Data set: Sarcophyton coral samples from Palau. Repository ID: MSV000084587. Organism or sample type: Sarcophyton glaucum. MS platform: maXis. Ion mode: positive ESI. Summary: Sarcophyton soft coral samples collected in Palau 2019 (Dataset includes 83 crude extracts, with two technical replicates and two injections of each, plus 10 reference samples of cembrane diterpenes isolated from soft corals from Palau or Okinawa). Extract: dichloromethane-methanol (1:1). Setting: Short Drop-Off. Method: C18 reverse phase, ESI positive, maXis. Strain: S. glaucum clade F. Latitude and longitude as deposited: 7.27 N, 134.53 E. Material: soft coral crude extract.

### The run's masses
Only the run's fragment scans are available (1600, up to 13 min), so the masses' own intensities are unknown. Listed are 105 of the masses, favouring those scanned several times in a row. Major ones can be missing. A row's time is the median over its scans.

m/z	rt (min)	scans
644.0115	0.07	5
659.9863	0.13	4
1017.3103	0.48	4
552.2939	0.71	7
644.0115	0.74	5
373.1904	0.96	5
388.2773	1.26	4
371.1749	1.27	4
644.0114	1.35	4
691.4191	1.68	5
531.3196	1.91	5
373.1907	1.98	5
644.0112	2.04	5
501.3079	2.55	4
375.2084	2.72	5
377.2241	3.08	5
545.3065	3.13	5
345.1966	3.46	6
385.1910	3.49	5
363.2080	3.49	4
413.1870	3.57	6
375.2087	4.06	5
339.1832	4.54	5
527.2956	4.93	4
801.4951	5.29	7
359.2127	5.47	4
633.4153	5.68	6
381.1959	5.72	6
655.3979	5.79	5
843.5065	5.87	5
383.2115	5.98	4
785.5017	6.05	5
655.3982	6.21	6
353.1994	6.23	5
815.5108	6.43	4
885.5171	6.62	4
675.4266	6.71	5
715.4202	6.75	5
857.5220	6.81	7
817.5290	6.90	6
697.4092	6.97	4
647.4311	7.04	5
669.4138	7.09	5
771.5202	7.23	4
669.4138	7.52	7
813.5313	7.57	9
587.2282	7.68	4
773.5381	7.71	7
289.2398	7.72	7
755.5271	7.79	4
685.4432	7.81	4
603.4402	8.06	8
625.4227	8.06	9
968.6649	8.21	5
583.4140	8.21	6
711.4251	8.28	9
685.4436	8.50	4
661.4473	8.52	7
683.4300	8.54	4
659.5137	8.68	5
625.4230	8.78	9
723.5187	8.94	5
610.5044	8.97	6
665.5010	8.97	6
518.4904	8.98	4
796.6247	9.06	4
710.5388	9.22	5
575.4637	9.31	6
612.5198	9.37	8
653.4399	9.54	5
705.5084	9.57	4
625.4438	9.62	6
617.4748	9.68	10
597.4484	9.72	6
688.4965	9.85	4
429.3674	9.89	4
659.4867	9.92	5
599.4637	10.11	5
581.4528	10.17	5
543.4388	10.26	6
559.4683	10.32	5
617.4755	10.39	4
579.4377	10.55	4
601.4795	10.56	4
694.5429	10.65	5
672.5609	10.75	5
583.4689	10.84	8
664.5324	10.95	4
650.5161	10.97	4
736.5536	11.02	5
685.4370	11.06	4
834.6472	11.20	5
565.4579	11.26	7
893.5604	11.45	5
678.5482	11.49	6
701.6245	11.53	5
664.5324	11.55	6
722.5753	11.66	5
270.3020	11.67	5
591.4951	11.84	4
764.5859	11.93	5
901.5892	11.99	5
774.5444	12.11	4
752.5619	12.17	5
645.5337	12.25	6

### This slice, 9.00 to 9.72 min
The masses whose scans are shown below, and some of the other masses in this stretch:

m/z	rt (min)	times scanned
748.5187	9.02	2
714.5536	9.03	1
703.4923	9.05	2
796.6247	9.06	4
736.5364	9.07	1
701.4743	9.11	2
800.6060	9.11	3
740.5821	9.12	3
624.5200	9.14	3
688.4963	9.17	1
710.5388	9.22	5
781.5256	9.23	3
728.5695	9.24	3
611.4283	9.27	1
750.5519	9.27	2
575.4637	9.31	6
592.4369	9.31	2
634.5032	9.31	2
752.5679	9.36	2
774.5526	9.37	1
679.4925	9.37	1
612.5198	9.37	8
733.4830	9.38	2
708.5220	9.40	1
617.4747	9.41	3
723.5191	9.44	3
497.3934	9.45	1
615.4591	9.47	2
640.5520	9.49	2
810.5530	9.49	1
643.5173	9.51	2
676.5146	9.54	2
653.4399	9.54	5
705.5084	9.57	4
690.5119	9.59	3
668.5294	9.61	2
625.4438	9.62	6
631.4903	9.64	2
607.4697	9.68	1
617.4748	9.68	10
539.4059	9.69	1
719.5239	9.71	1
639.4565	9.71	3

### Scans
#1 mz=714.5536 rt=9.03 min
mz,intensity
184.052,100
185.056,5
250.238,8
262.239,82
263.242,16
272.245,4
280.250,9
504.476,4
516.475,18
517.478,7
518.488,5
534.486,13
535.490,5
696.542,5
Likely the lipid HexCer 34:2;O3 (C40H75NO9, [M+H]+). Confidence 0.76.
Assigned peaks:
184.052: C12H8O2+•
534.486: C34H64NO3+ (C6H12O6 lost)
696.542: C40H74NO8+ (H2O lost)

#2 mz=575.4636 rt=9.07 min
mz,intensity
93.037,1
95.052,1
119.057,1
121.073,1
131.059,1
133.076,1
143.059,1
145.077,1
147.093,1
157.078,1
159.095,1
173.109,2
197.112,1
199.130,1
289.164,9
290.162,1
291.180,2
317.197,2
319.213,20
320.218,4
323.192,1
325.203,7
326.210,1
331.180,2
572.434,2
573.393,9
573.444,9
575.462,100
Small ions: 145.077 C9H9N2+, 133.076 C8H9N2+.

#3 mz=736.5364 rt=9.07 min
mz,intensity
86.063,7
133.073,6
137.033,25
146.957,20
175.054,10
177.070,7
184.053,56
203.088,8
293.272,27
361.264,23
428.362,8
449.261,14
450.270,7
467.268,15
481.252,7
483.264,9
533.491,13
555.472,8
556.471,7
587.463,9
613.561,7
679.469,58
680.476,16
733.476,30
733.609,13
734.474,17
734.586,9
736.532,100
Elutes with scan 1, and together they fit one molecule, C40H75NO9, as [M+H]+ there and [M+Na]+ here. That would make the ion C40H75NNaO9+.

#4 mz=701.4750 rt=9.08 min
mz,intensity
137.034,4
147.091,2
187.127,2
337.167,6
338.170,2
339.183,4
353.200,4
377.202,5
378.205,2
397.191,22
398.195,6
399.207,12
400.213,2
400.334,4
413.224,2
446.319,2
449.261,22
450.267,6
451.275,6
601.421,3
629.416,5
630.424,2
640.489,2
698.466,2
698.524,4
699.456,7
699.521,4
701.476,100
No annotation.

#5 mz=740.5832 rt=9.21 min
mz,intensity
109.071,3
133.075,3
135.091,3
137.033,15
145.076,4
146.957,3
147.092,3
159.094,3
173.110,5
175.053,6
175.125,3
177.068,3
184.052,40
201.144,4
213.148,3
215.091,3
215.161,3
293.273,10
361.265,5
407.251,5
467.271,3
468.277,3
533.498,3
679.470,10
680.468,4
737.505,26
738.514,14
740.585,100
Small ions: 145.076 C9H9N2+, 135.091 C8H11N2+.

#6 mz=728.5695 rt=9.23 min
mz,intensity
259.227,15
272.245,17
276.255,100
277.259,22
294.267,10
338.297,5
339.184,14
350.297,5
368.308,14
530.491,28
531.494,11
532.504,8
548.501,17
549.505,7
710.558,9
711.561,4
Tentative composition C41H78NO9+. A better scan would help confirm this.

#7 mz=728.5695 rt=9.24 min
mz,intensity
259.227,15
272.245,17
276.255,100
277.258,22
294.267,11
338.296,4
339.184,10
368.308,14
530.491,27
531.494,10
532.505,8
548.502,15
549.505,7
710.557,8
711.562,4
Tentative composition C41H78NO9+. A better scan would help confirm this.

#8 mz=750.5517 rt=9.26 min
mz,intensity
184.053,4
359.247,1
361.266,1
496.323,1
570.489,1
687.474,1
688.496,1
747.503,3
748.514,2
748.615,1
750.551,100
Tentative composition C41H77NNaO9+. This ion alone may not settle the call.

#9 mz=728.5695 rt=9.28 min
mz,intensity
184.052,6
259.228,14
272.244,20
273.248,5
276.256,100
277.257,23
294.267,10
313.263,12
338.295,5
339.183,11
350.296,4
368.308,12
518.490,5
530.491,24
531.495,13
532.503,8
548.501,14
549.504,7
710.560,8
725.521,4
Tentative composition C41H78NO9+. A better scan would help confirm this.

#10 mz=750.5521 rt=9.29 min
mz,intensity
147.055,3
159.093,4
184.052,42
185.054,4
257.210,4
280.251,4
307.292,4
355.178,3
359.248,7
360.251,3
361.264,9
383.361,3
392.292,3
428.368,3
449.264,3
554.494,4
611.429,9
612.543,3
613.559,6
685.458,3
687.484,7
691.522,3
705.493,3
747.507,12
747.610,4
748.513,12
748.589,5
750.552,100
Tentative composition C41H77NNaO9+. This ion alone may not settle the call.

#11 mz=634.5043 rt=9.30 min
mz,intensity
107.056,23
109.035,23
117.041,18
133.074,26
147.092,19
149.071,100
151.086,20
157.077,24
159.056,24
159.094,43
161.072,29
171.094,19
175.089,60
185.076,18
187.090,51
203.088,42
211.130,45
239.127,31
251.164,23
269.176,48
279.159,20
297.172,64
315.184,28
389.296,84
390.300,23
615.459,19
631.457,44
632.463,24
Small ions: 151.086 C8H11N2O+.

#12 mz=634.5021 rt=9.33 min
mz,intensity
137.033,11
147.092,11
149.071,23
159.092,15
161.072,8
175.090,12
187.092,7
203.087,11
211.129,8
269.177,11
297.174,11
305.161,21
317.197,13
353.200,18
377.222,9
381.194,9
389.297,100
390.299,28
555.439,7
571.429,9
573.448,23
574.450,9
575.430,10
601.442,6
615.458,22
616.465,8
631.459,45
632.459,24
Unassigned.

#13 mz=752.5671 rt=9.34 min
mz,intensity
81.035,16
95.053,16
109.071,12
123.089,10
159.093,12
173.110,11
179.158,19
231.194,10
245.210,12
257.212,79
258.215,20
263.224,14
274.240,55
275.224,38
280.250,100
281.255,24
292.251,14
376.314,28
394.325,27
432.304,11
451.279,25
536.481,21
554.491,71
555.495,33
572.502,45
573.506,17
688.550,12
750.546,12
Tentative composition C43H78NO9+. This ion alone may not settle the call.

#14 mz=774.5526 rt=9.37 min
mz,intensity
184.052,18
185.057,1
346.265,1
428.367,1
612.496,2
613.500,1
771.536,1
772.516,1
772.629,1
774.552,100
Likely the lipid HexCer 37:4;O3 (C43H77NO9, [M+Na]+). A better scan would help confirm this. Confidence 0.76.
Assigned peaks:
184.052: C12H8O2+•
612.496: C37H67NNaO4+ (C6H10O5 lost)
774.552: C43H77NNaO9+ precursor

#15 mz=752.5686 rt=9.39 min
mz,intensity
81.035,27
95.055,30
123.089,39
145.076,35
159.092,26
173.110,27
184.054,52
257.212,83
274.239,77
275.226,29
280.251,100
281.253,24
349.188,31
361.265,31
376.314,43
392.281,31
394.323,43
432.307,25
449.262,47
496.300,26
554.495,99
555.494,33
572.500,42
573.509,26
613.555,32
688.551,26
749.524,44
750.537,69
Appears at about the same time as scan 14, and together they fit one molecule, C43H77NO9, as [M+Na]+ there and [M+H]+ here. That would make the ion C43H78NO9+.

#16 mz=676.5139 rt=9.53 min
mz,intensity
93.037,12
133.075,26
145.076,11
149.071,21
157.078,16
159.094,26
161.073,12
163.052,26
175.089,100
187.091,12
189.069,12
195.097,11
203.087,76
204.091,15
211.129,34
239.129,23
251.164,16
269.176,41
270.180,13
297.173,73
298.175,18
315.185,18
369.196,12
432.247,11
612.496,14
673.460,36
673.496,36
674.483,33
Losses from the precursor: CH2O2 + H2O to 612.496. Small ions: 145.076 C9H9N2+.

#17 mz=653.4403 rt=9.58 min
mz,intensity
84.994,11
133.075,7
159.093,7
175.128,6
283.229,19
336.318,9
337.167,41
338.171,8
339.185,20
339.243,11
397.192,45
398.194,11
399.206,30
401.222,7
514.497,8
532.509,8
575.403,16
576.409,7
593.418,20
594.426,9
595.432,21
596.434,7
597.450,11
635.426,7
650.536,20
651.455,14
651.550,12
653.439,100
Losses from the precursor: C2H4O2 to 593.418.

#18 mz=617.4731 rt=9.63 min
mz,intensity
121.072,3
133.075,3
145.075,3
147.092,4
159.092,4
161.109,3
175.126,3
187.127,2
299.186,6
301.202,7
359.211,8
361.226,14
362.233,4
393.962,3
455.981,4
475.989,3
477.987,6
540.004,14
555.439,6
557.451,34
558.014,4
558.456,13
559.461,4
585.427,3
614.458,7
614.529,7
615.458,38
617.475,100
Losses from the precursor: C2H4O2 to 557.451.

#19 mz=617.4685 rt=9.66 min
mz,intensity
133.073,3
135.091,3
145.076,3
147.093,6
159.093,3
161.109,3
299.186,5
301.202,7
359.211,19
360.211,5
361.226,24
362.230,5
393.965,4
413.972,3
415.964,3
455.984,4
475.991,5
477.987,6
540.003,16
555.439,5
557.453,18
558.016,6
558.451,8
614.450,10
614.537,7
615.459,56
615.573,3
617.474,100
Small ions: 145.076 C9H9N2+, 135.091 C8H11N2+.

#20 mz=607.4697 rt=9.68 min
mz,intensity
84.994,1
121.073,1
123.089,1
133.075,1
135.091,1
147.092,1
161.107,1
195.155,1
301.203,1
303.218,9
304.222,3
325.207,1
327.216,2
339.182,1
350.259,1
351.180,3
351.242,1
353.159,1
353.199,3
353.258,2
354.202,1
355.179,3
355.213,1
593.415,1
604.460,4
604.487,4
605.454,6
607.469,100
Unassigned.

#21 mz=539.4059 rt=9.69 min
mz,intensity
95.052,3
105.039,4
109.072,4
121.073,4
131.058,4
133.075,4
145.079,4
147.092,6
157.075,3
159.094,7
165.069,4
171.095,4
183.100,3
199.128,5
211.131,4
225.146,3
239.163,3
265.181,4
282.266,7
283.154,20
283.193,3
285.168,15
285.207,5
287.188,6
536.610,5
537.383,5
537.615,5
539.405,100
No annotation.

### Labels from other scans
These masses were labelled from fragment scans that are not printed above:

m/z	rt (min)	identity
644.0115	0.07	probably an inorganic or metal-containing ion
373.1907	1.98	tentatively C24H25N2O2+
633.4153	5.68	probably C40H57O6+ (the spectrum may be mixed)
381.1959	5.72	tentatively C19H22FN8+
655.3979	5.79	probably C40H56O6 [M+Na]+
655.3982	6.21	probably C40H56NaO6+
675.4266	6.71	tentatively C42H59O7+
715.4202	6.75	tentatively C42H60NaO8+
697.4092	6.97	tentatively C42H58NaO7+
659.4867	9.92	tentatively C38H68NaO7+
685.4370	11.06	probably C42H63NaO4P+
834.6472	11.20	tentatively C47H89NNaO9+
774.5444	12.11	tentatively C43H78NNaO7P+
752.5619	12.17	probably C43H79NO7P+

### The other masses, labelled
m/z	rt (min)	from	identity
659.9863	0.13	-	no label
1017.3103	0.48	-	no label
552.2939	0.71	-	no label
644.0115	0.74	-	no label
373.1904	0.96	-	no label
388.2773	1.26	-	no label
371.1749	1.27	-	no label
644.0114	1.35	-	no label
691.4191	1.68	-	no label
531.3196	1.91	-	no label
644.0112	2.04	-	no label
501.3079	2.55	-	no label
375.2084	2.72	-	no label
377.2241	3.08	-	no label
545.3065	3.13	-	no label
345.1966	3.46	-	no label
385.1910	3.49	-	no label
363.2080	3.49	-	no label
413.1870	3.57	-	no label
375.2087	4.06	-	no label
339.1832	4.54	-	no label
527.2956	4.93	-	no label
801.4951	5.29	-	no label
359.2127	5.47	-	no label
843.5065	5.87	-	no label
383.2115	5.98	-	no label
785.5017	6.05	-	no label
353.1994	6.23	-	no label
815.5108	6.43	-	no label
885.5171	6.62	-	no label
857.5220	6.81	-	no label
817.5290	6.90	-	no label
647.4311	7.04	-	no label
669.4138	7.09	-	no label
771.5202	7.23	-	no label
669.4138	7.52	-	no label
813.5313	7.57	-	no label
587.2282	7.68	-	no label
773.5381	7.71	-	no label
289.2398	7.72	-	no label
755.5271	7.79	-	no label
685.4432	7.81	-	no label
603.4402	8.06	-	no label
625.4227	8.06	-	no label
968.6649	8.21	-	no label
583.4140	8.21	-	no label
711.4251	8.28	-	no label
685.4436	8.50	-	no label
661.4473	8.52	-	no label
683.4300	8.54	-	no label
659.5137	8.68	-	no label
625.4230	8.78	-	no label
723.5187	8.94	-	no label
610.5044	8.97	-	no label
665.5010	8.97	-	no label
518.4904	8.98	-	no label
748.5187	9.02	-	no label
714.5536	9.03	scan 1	likely HexCer 34:2;O3, C40H75NO9 [M+H]+
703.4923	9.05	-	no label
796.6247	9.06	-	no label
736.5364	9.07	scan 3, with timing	probably [M+Na]+ of the molecule that gives 714.5536 (likely HexCer 34:2;O3)
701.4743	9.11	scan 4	no label
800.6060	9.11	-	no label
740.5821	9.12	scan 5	no label
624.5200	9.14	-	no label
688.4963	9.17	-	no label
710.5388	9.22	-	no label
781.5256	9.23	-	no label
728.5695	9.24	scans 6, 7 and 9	tentatively C41H78NO9+
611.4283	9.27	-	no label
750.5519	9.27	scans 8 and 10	tentatively C41H77NNaO9+
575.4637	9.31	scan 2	no label
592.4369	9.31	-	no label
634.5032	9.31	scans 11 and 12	no label
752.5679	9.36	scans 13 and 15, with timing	probably [M+H]+ of the molecule that gives 774.5526 (likely HexCer 37:4;O3)
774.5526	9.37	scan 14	likely HexCer 37:4;O3, C43H77NO9 [M+Na]+
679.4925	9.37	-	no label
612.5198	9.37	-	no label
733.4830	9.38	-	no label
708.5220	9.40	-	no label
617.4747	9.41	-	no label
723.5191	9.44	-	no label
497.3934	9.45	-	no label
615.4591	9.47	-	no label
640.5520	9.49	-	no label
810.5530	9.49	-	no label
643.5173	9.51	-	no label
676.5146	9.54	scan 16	no label
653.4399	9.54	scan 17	no label
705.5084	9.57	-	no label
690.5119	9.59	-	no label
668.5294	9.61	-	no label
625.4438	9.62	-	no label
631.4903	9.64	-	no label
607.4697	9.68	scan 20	no label
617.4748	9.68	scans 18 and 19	no label
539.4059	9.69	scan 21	no label
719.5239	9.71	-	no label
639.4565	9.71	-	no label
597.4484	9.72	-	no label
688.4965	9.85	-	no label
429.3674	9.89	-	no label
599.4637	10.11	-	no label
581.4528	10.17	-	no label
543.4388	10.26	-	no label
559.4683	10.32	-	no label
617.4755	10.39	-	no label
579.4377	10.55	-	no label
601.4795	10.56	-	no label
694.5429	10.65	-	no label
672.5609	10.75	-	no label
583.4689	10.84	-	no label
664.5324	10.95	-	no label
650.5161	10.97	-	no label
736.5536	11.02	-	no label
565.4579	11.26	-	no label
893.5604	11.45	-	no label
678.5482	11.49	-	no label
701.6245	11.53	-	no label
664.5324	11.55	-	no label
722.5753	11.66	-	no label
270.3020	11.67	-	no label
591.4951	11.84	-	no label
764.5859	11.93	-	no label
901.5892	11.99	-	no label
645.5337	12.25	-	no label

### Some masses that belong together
- At 9.03 min, 2 masses probably come from one molecule, likely HexCer 34:2;O3 (C40H75NO9): 714.5536 [M+H]+ and 736.5364 [M+Na]+.
- At 9.37 min, 2 masses probably come from one molecule, likely HexCer 37:4;O3 (C43H77NO9): 774.5526 [M+Na]+ and 752.5679 [M+H]+.